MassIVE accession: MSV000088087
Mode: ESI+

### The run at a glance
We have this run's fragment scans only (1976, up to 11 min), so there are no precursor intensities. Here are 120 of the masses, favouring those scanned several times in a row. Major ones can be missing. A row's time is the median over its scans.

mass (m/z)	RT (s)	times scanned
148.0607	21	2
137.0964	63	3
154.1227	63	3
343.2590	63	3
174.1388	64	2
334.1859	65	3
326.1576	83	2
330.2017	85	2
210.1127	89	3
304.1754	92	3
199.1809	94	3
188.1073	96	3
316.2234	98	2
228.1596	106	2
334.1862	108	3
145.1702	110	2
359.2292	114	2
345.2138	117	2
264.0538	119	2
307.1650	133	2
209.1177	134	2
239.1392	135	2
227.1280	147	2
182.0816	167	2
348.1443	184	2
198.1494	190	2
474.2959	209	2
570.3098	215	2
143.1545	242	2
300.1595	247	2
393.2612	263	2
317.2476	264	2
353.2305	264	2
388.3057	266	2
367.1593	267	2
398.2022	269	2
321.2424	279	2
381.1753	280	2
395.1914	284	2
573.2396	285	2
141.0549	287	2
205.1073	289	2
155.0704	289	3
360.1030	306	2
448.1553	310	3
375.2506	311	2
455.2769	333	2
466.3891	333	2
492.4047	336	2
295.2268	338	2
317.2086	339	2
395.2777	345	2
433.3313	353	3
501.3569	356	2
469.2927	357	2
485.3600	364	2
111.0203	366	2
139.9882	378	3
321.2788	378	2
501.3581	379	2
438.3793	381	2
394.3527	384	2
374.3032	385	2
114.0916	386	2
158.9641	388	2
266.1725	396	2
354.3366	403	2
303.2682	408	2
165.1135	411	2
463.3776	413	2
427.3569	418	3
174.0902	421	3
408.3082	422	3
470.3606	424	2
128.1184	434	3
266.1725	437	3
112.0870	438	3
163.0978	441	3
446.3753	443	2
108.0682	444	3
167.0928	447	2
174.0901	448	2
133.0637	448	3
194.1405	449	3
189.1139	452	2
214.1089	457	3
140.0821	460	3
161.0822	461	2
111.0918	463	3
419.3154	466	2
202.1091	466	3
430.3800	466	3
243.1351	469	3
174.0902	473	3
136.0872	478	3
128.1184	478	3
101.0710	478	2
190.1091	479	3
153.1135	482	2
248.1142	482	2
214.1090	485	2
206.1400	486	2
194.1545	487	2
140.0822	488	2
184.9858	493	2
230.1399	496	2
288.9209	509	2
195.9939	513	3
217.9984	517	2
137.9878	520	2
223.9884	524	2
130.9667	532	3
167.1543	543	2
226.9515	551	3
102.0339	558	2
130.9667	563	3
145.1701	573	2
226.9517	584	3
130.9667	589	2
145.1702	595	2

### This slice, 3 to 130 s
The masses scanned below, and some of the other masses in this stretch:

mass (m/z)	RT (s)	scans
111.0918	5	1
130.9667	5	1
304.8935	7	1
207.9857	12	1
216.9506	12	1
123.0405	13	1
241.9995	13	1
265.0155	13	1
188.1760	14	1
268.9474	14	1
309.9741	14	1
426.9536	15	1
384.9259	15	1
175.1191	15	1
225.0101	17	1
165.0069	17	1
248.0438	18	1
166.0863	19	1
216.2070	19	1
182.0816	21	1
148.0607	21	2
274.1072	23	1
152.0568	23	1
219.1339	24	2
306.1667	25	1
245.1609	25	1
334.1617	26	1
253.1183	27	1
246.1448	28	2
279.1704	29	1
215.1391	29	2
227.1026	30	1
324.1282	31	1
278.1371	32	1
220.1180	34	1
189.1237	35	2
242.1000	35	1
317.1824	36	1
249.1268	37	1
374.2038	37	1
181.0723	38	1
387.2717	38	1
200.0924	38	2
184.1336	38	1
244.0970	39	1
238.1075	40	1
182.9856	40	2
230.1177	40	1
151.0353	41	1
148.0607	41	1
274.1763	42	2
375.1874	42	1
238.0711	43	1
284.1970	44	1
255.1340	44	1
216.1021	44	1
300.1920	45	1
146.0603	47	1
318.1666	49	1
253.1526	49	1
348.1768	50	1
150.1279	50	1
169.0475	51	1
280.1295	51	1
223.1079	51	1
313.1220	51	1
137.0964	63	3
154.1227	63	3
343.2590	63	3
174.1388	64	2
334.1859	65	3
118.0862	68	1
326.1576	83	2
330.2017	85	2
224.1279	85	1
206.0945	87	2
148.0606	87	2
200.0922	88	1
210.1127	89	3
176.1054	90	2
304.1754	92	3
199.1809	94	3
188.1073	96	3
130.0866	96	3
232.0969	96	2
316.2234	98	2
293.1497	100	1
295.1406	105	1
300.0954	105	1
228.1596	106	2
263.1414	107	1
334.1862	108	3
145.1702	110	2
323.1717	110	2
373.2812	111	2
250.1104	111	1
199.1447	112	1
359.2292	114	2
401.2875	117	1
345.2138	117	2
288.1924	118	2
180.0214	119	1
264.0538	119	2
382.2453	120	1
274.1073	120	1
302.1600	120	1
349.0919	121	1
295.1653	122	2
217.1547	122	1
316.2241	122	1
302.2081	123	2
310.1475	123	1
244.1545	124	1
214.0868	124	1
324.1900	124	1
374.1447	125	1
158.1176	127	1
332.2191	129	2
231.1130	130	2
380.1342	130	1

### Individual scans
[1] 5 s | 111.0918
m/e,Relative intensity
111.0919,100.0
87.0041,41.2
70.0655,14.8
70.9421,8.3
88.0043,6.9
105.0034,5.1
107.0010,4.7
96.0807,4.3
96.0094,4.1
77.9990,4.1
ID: Composition C6H11N2+; not identified further. This scan alone may not settle the call.

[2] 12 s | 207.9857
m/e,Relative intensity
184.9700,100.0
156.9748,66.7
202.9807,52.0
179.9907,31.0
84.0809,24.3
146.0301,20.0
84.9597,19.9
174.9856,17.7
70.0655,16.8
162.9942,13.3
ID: Reads as inorganic or metal-containing ion.

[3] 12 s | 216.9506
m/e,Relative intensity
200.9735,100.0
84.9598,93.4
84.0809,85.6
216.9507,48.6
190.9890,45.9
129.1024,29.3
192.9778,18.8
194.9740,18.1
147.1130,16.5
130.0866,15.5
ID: Reads as inorganic or metal-containing ion. This scan alone may not settle the call.

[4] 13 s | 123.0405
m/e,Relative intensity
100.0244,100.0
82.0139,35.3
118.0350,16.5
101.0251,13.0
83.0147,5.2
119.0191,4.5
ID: Probably not a sample metabolite as such: magnesium adduct ion, MgC4H7N2O+.

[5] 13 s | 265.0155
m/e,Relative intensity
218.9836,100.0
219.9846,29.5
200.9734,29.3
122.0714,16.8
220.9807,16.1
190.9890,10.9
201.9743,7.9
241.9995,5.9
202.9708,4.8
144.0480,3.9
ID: Reads as inorganic or metal-containing ion.

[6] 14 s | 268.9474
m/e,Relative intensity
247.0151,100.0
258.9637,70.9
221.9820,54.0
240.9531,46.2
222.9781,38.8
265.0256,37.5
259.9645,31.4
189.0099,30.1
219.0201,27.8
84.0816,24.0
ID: Reads as inorganic or metal-containing ion.

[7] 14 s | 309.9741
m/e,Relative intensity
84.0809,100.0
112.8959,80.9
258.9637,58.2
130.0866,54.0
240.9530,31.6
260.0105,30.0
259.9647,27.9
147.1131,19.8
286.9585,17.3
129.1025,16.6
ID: By mass alone: 84.0809 C5H10N+.

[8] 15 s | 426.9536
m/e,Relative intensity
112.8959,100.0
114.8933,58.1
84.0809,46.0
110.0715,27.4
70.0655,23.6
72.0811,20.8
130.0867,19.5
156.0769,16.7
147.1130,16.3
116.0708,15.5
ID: By mass alone: 156.0769 C6H10N3O2+, 147.1130 C6H15N2O2+, 130.0867 C6H12NO2+, 116.0708 C5H10NO2+, 110.0715 C5H8N3+, 84.0809 C5H10N+, 72.0811 C4H10N+, 70.0655 C4H8N+.

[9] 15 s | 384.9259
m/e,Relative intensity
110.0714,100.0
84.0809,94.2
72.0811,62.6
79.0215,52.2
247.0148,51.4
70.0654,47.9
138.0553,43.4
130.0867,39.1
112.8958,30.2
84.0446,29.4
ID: By mass alone: 138.0553 C7H8NO2+, 130.0867 C6H12NO2+, 110.0714 C5H8N3+, 84.0809 C5H10N+, 84.0446 C4H6NO+, 72.0811 C4H10N+, 70.0654 C4H8N+.

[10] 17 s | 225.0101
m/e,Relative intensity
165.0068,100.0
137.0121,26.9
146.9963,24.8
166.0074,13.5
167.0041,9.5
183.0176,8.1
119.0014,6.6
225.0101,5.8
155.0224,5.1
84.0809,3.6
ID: Best ion formula, uncertain: C7H10KN2O2S+.
Fragment ions:
119.0014 C4H4KN2+ (C3H6O2S lost)
137.0121 C4H6KN2O+ (C3H4OS lost)
146.9963 C5H4KN2O+ (C2H6OS lost)
155.0224 C4H8KN2O2+ (C3H2S lost)
165.0068 C5H6KN2O2+ (C2H4S lost)
167.0041 C5H8KN2S+ (C2H2O2 lost)
225.0101 C7H10KN2O2S+ (precursor)

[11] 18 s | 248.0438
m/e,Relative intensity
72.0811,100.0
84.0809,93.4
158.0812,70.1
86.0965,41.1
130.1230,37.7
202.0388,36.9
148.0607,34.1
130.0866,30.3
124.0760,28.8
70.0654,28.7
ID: Precursor loses CH2O2 to 202.0388. By mass alone: 84.0809 C5H10N+, 72.0811 C4H10N+, 70.0654 C4H8N+.

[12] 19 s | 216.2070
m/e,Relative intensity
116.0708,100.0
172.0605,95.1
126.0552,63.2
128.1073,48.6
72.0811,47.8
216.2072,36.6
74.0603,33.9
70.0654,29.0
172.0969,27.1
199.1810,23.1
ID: C11H26N3O+; most likely C11H25N3O as [M+H]+. No structure assigned. Much of the strong signal is not assigned to this ion.

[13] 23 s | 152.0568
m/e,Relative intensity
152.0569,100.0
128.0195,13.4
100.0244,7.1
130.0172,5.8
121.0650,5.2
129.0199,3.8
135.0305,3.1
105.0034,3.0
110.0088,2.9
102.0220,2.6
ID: Composition C5H6N5O+; not identified further.

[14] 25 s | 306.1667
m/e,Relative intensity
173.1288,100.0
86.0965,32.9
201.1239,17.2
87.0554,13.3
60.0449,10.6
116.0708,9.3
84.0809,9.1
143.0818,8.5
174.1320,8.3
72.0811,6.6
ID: C12H24N3O6+; most likely C12H23N3O6 as [M+H]+. No structure assigned.
Candidates for C12H23N3O6 [M+H]+, with the chance of each:
Ser-Leu-Ser, CC(C)CC(NC(=O)C(N)CO)C(=O)NC(CO)C(=O)O: 0.16
Ser-Ile-Ser, CCC(C)C(NC(=O)C(N)CO)C(=O)NC(CO)C(=O)O: 0.04
none of these: 0.80
Fragment ions:
60.0449 C2H6NO+
72.0811 C4H10N+
84.0809 C5H10N+
86.0965 C5H12N+
87.0554 C3H7N2O+
116.0708 C5H10NO2+ (C7H14N2O4 lost)
143.0818 C6H11N2O2+ (C6H13NO4 lost)
173.1288 C8H17N2O2+ (C4H7NO4 lost)
201.1239 C9H17N2O3+ (C3H7NO3 lost)

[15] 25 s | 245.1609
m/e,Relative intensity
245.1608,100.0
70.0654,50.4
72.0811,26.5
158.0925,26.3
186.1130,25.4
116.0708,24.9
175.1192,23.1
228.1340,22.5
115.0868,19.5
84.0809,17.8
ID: [M+H]+ of C10H20N4O3; a weak lead is C4:0 N-Acyl Arginine, CCCC(=O)NC(CCCNC(=N)N)C(=O)O or something close to it. This structure is predicted, not taken from a compound database.
Fragment ions:
70.0654 C4H8N+ (C6H13N3O3 lost)
72.0811 C4H10N+ (C6H11N3O3 lost)
84.0809 C5H10N+ (C5H11N3O3 lost)
115.0868 C5H11N2O+ (C5H10N2O2 lost)
116.0708 C5H10NO2+ (C5H11N3O lost)
158.0925 C6H12N3O2+ (C4H9NO lost)
175.1192 C6H15N4O2+ (C4H6O lost)
186.1130 C9H16NO3+ (CH5N3 lost)
228.1340 C10H18N3O3+ (NH3 lost)
245.1608 C10H21N4O3+ (precursor)

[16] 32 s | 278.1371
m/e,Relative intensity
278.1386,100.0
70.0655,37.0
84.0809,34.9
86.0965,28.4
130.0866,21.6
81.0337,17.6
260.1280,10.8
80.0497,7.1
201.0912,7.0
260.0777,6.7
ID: Precursor loses H2O to 260.1280. By mass alone: 130.0866 C6H12NO2+, 86.0965 C5H12N+, 84.0809 C5H10N+, 81.0337 C5H5O+, 80.0497 C5H6N+, 70.0655 C4H8N+.

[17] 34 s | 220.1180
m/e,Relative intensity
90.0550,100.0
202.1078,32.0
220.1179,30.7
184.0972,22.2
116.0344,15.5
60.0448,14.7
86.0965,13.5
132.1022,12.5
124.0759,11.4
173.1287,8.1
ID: Neutral formula C9H17NO5 ([M+H]+); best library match pantothenic acid, SMILES OC(=O)CCNC(=O)C(O)C(C)(C)CO.
Fragment ions:
86.0965 C5H12N+ (C4H6O5 lost)
90.0550 C3H8NO2+ (C6H10O3 lost)
116.0344 C4H6NO3+ from *C(=O)NCCC(=O)O
124.0759 C7H10NO+
184.0972 C9H14NO3+ (2 H2O lost)
202.1078 C9H16NO4+ (H2O lost)
220.1179 C9H18NO5+ (precursor)

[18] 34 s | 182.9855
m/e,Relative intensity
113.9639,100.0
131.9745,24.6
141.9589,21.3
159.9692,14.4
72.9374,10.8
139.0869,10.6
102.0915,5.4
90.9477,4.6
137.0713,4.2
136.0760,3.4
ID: Reads as inorganic or metal-containing ion.

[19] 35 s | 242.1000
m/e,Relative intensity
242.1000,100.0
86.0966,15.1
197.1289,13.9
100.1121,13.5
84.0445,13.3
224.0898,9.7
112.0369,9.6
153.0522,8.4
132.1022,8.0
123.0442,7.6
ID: Comes out with scan 17, and together they fit one molecule, C9H17NO5, as [M+H]+ there and [M+Na]+ here. [M+Na]+ of C9H17NO5; best candidate, uncertain: pantothenic acid, CC(C)(CO)C(O)C(=O)NCCC(=O)O. This scan alone may not settle the call.
Candidates for C9H17NO5 [M+Na]+, with the chance of each:
pantothenic acid, CC(C)(CO)C(O)C(=O)NCCC(=O)O: 0.52
none of these: 0.48
Fragment ions:
84.0445 C4H6NO+ (C5H11NaO4 lost)
86.0966 C5H12N+ (C4H5NaO5 lost)
100.1121 C6H14N+ (C3H3NaO5 lost)
112.0369 C3H7NNaO2+ (C6H10O3 lost)
123.0442 C7H7O2+
132.1022 C6H14NO2+ (C3H3NaO3 lost)
153.0522 C6H10NaO3+ (C3H7NO2 lost)
224.0898 C9H15NNaO4+ (H2O lost)
242.1000 C9H17NNaO5+ (precursor)

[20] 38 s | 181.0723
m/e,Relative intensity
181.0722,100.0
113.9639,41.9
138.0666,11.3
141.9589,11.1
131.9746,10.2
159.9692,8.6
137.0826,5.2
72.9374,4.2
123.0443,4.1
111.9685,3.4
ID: Composition C7H9N4O2+; not identified further.

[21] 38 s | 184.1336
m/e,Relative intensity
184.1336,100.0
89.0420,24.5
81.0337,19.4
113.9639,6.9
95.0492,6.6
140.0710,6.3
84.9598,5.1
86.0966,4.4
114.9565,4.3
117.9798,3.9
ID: Best ion formula, uncertain: C10H18NO2+. Possibly formed in the source.

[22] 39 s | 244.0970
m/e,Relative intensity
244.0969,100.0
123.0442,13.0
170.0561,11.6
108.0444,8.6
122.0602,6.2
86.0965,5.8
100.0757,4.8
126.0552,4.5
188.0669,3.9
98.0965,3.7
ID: Composition C14H14NO3+; not identified further. This scan alone may not settle the call.

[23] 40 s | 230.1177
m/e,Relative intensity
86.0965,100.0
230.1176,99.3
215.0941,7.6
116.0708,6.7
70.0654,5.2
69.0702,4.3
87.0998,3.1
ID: Composition C14H16NO2+; not identified further.

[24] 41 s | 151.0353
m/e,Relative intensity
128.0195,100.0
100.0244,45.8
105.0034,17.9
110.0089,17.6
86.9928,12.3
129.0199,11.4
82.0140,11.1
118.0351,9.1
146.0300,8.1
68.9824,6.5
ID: Probably not a sample metabolite as such: magnesium adduct ion, MgC5H7N2O2+.

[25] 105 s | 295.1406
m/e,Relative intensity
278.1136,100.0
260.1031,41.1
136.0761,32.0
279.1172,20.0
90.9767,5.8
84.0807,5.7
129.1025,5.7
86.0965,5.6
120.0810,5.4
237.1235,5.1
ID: C13H19N4O4+; most likely C13H15N3O4 as [M+NH4]+. No structure assigned. This scan alone may not settle the call.
Fragment ions:
84.0807 C5H10N+
86.0965 C5H12N+
120.0810 C8H10N+ (C5H9N3O4 lost)
129.1025 C6H13N2O+ (C7H6N2O3 lost)
136.0761 C8H10NO+ (C5H9N3O3 lost)
237.1235 C12H17N2O3+ (CH2N2O lost)
260.1031 C13H14N3O3+ (H2O + NH3 lost)
278.1136 C13H16N3O4+ (NH3 lost)

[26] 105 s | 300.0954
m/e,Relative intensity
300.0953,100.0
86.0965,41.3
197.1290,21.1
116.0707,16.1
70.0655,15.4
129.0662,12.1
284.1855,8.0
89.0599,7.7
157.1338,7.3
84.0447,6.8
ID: Appears at about the same time as scan 25, and the two masses fit one molecule, C13H15N3O4, as [M+NH4]+ there and [M+Na]+ here. The ion is then C13H15N3NaO4+.
Fragment ions:
70.0655 C4H8N+
84.0447 C4H6NO+
86.0965 C5H12N+
89.0599 C4H9O2+
116.0707 C5H10NO2+ (C8H5N2NaO2 lost)
129.0662 C5H9N2O2+ (C8H6NNaO2 lost)
300.0953 C13H15N3NaO4+ (precursor)

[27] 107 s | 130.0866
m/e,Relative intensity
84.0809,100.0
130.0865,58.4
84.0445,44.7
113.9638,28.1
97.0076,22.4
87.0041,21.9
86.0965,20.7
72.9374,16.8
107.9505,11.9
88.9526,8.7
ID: C6H12NO2+; most likely C6H11NO2 as [M+H]+. No structure assigned.
Fragment ions:
84.0445 C4H6NO+ (C2H6O lost)
84.0809 C5H10N+ (CH2O2 lost)
86.0965 C5H12N+ (CO2 lost)
130.0865 C6H12NO2+ (precursor)

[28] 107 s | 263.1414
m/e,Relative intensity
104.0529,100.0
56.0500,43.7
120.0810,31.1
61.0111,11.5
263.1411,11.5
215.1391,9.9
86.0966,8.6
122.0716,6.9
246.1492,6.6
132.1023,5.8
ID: C11H23N2O3S+; most likely C11H22N2O3S as [M+H]+. No structure assigned. Likely class: Carboxylic acids and derivatives.
Fragment ions:
56.0500 C3H6N+
61.0111 C2H5S+
86.0966 C5H12N+ (C6H11NO3S lost)
104.0529 C4H10NS+ (C7H13NO3 lost)
120.0810 C8H10N+
132.1023 C6H14NO2+ (C5H9NOS lost)
215.1391 C10H19N2O3+ (CH4S lost)
263.1411 C11H23N2O3S+ (precursor)

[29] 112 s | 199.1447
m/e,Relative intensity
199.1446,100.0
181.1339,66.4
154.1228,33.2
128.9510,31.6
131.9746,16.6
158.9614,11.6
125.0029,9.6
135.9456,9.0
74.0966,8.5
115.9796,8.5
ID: Best ion formula, uncertain: C10H19N2O2+. This spectrum alone may not be enough to confirm it.

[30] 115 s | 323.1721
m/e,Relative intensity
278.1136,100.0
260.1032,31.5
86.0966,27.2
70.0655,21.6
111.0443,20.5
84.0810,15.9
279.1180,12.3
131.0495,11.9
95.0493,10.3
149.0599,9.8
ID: Precursor loses C2H7N to 278.1136. By mass alone: 111.0443 C6H7O2+, 95.0493 C6H7O+, 86.0966 C5H12N+, 84.0810 C5H10N+, 70.0655 C4H8N+.

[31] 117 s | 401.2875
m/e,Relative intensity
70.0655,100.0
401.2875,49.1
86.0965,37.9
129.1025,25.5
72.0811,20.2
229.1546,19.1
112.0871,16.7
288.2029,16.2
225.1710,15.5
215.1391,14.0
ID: C18H37N6O4+; most likely C18H36N6O4 as [M+H]+. No structure assigned. Likely class: Polypeptides.
Candidates for C18H36N6O4 [M+H]+, with the chance of each:
Arg-Ile-Ile, CCC(C)C(NC(=O)C(NC(=O)C(N)CCCN=C(N)N)C(C)CC)C(=O)O: 0.08
Arg-Ile-Leu, CCC(C)C(NC(=O)C(N)CCCN=C(N)N)C(=O)NC(CC(C)C)C(=O)O: 0.04
Arg-Leu-Ile, CCC(C)C(NC(=O)C(CC(C)C)NC(=O)C(N)CCCN=C(N)N)C(=O)O: 0.04
none of these: 0.84
Fragment ions:
70.0655 C4H8N+
72.0811 C4H10N+
86.0965 C5H12N+
112.0871 C5H10N3+
129.1025 C6H13N2O+
215.1391 C10H19N2O3+ (C8H18N4O lost)
225.1710 C11H21N4O+ (C7H16N2O3 lost)
229.1546 C11H21N2O3+ (C7H16N4O lost)
288.2029 C12H26N5O3+ (C6H11NO lost)
401.2875 C18H37N6O4+ (precursor)

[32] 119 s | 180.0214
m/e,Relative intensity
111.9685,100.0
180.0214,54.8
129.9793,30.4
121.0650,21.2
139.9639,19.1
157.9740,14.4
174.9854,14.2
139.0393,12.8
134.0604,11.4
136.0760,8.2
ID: Unknown.

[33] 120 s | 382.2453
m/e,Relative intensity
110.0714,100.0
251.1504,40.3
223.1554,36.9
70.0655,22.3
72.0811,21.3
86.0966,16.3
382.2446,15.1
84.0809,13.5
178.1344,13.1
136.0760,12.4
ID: C18H32N5O4+; most likely C18H31N5O4 as [M+H]+. No structure assigned. Likely class: Polypeptides.
Candidates for C18H31N5O4 [M+H]+, with the chance of each:
CC(C)CC(NC(=O)C(CC(C)C)NC(=O)C(N)Cc1cnc[nH]1)C(=O)O: 0.16
CCC(C)C(NC(=O)C(CC(C)C)NC(=O)C(N)Cc1cnc[nH]1)C(=O)O: 0.08
CCC(C)C(NC(=O)C(NC(=O)C(N)Cc1cnc[nH]1)C(C)CC)C(=O)O: 0.08
CCC(C)C(NC(=O)C(N)Cc1cnc[nH]1)C(=O)NC(CC(C)C)C(=O)O: 0.06
none of these: 0.62
Fragment ions:
70.0655 C4H8N+
72.0811 C4H10N+
84.0809 C5H10N+
86.0966 C5H12N+
110.0714 C5H8N3+
136.0760 C8H10NO+
178.1344 C10H16N3+
223.1554 C11H19N4O+ (C7H13NO3 lost)
251.1504 C12H19N4O2+ (C6H13NO2 lost)
382.2446 C18H32N5O4+ (precursor)

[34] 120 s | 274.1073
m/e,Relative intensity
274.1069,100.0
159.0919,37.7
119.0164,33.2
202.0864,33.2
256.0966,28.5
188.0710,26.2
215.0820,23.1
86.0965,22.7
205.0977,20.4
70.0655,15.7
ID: Precursor loses H2O to 256.0966. By mass alone: 86.0965 C5H12N+, 70.0655 C4H8N+.

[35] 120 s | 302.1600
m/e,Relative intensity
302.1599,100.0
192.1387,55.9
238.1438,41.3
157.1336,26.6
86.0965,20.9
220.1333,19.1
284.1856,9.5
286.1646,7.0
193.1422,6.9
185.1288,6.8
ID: Best ion formula, uncertain: C14H24NO6+.
Fragment ions:
86.0965 C5H12N+
192.1387 C12H18NO+ (C2H6O5 lost)
220.1333 C13H18NO2+
238.1438 C13H20NO3+ (CH2O2 + H2O lost)
302.1599 C14H24NO6+ (precursor)

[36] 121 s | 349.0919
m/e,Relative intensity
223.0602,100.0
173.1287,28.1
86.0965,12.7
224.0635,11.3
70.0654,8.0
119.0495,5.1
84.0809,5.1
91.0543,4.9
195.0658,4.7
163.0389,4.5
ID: By mass alone: 173.1287 C8H17N2O2+, 86.0965 C5H12N+, 84.0809 C5H10N+, 70.0654 C4H8N+.

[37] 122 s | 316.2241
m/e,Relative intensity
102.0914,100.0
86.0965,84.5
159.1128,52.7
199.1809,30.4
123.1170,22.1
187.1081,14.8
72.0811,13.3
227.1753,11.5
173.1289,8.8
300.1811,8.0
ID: Best ion formula, uncertain: C15H30N3O4+. This scan alone may not settle the call.
Fragment ions:
72.0811 C4H10N+
86.0965 C5H12N+
102.0914 C5H12NO+
123.1170 C9H15+ (C6H15N3O4 lost)
159.1128 C7H15N2O2+ (C8H15NO2 lost)
173.1289 C8H17N2O2+ (C7H13NO2 lost)
187.1081 C8H15N2O3+ (C7H15NO lost)
199.1809 C11H23N2O+ (C4H7NO3 lost)
227.1753 C12H23N2O2+ (C3H7NO2 lost)

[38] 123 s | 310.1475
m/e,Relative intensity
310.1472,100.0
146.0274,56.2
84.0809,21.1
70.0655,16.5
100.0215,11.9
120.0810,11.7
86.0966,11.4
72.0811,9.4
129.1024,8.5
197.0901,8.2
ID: Tentative formulas, best first: C16H24NO3S+ 0.57. The first would be C16H23NO3S as [M+H]+. Under C16H24NO3S+: fragments: 146.0274 C5H8NO2S+, 120.0810 C8H10N+, 100.0215 C4H6NS+, 86.0966 C5H12N+, 84.0809 C5H10N+, 72.0811 C4H10N+, 70.0655 C4H8N+.

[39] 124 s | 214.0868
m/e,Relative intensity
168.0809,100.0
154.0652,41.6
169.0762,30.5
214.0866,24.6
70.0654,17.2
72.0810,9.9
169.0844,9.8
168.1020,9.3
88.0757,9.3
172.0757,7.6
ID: Best ion formula, uncertain: C13H12NO2+.
Fragment ions:
154.0652 C11H8N+ (C2H4O2 lost)
168.0809 C12H10N+ (CH2O2 lost)
172.0757 C11H10NO+ (C2H2O lost)
214.0866 C13H12NO2+ (precursor)

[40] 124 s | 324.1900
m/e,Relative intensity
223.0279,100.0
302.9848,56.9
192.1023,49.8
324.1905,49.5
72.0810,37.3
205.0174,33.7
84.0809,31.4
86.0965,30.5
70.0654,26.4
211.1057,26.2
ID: C14H27N3NaO4+; most likely C14H27N3O4 as [M+Na]+. No structure assigned. This scan alone may not settle the call.
Fragment ions:
70.0654 C4H8N+
72.0810 C4H10N+
84.0809 C5H10N+
86.0965 C5H12N+
192.1023 C11H14NO2+
211.1057 C8H16N2NaO3+ (C6H11NO lost)
324.1905 C14H27N3NaO4+ (precursor)

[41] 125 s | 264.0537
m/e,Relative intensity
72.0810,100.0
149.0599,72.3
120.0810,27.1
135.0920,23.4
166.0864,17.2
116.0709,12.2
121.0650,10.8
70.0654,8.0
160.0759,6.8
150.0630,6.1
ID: By mass alone: 166.0864 C9H12NO2+, 121.0650 C8H9O+, 120.0810 C8H10N+, 116.0709 C5H10NO2+, 72.0810 C4H10N+, 70.0654 C4H8N+. Tentative formulas, best first: C9H14NO6S+ 0.35; C12H11ClN3O2+ 0.13.

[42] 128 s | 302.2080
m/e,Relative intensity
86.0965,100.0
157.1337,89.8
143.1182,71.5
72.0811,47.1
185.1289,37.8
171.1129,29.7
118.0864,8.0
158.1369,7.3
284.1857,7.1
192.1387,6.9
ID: Appears at about the same time as scan 40, and together they fit one molecule, C14H27N3O4, as [M+Na]+ there and [M+H]+ here. That would make the ion C14H28N3O4+.
Candidates for C14H27N3O4 [M+H]+, with the chance of each:
Ala-Val-Ile, CCC(C)C(NC(=O)C(NC(=O)C(C)N)C(C)C)C(=O)O: 0.17
Ala-Val-Leu, CC(C)CC(NC(=O)C(NC(=O)C(C)N)C(C)C)C(=O)O: 0.12
none of these: 0.71
Fragment ions:
72.0811 C4H10N+
86.0965 C5H12N+
118.0864 C5H12NO2+ (C9H16N2O2 lost)
143.1182 C7H15N2O+ (C7H13NO3 lost)
157.1337 C8H17N2O+ (C6H11NO3 lost)
171.1129 C8H15N2O2+ (C6H13NO2 lost)
185.1289 C9H17N2O2+ (C5H11NO2 lost)
192.1387 C12H18NO+

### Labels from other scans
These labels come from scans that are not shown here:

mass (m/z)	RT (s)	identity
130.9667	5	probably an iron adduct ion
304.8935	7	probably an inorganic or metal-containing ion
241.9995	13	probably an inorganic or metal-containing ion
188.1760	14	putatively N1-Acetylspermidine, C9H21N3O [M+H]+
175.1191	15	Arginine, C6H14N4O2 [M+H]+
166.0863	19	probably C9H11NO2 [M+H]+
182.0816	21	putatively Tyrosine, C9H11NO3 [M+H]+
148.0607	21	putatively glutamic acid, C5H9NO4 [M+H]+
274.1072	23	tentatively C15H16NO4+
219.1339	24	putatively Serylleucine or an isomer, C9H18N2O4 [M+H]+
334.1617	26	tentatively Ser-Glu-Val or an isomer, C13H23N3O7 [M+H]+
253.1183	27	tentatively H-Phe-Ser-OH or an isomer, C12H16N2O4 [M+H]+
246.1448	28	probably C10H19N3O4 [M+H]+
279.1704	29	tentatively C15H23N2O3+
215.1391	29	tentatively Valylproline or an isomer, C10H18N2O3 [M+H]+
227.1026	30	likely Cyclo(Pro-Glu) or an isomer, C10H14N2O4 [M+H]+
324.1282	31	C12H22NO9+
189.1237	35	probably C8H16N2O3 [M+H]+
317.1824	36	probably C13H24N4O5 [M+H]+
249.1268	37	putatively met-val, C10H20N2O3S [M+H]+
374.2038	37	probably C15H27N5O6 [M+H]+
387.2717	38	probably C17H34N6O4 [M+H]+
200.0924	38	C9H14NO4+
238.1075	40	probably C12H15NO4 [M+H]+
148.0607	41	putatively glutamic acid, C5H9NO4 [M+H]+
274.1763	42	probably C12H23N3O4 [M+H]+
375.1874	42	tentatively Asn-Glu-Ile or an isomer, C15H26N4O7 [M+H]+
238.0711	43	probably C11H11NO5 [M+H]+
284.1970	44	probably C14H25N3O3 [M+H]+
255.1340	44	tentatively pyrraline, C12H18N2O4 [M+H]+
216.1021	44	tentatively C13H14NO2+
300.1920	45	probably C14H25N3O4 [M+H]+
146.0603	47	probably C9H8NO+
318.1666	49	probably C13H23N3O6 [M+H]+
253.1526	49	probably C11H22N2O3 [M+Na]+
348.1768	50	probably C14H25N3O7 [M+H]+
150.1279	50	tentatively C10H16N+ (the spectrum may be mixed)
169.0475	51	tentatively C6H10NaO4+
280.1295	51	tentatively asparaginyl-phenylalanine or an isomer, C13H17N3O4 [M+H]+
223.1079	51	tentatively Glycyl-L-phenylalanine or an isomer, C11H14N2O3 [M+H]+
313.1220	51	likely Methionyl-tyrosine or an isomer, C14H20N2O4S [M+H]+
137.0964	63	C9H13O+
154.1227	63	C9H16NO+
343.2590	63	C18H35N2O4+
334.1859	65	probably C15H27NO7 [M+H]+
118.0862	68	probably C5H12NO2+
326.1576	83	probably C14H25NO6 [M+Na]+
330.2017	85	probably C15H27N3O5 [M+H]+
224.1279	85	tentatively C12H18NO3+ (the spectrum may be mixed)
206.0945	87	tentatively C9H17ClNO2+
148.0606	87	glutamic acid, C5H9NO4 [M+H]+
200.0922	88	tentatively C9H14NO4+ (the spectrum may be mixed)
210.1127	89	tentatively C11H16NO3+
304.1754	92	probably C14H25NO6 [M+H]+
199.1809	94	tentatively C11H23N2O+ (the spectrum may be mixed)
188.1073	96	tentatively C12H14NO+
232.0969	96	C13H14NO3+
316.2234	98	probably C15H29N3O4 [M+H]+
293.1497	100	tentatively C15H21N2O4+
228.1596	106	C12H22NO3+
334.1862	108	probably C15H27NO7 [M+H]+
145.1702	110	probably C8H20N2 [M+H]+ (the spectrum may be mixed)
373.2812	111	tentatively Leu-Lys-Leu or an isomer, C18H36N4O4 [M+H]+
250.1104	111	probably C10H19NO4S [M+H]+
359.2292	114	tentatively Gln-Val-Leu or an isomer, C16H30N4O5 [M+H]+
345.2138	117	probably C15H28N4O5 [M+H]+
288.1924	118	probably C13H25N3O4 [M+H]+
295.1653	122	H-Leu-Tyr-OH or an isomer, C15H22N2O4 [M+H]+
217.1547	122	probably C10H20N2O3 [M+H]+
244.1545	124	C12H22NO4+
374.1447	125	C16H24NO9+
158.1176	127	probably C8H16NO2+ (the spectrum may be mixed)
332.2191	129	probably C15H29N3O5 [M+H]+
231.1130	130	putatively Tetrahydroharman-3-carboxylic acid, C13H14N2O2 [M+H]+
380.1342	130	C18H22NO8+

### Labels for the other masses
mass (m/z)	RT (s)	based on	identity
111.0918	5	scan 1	probably C6H11N2+
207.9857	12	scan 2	probably an inorganic or metal-containing ion
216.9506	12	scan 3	probably an inorganic or metal-containing ion
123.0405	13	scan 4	probably a magnesium adduct ion
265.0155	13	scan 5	probably an inorganic or metal-containing ion
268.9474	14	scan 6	probably an inorganic or metal-containing ion
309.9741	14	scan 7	unknown
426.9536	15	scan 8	unknown
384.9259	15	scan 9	unknown
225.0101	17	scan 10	tentatively C7H10KN2O2S+
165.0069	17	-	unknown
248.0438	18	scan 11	unknown
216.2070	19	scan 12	probably C11H25N3O [M+H]+ (the spectrum may be mixed)
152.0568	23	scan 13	probably C5H6N5O+
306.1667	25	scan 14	probably C12H23N3O6 [M+H]+
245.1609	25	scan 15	tentatively C4:0 N-Acyl Arginine or an isomer, C10H20N4O3 [M+H]+
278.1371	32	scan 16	unknown
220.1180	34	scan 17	putatively pantothenic acid, C9H17NO5 [M+H]+
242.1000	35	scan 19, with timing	probably [M+Na]+ of the molecule that gives 220.1180 (putatively pantothenic acid)
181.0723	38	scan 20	probably C7H9N4O2+
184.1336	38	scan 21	tentatively C10H18NO2+
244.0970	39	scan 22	probably C14H14NO3+
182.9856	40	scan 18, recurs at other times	probably an inorganic or metal-containing ion (perhaps background, or a peak's tail)
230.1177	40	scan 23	probably C14H16NO2+
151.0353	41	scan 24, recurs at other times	probably a magnesium adduct ion (perhaps background, or a peak's tail)
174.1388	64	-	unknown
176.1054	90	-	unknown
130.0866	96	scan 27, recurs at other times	probably C6H11NO2 [M+H]+ (perhaps background, or a peak's tail)
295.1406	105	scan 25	probably C13H15N3O4 [M+NH4]+
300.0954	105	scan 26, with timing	probably [M+Na]+ of the molecule that gives 295.1406 (C13H15N3O4)
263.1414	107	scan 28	probably C11H22N2O3S [M+H]+
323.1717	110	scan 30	unknown
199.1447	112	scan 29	tentatively C10H19N2O2+
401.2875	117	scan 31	probably C18H36N6O4 [M+H]+
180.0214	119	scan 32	unknown
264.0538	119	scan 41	unknown
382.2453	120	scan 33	probably C18H31N5O4 [M+H]+
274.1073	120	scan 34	unknown
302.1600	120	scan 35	tentatively C14H24NO6+
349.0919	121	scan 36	unknown
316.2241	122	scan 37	tentatively C15H30N3O4+
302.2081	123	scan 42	probably C14H27N3O4 [M+H]+
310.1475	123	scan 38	unknown
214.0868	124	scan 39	tentatively C13H12NO2+
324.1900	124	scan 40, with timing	probably [M+Na]+ of the molecule that gives 302.2081 (C14H27N3O4)

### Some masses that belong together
- At 34 s, 2 masses probably come from one molecule, putatively pantothenic acid (C9H17NO5): 220.1180 [M+H]+ and 242.1000 [M+Na]+.
- At 105 s, 2 masses probably come from one molecule, C13H15N3O4: 295.1406 [M+NH4]+ and 300.0954 [M+Na]+.
- At 123 s, 2 masses probably come from one molecule, C14H27N3O4: 302.2081 [M+H]+ and 324.1900 [M+Na]+.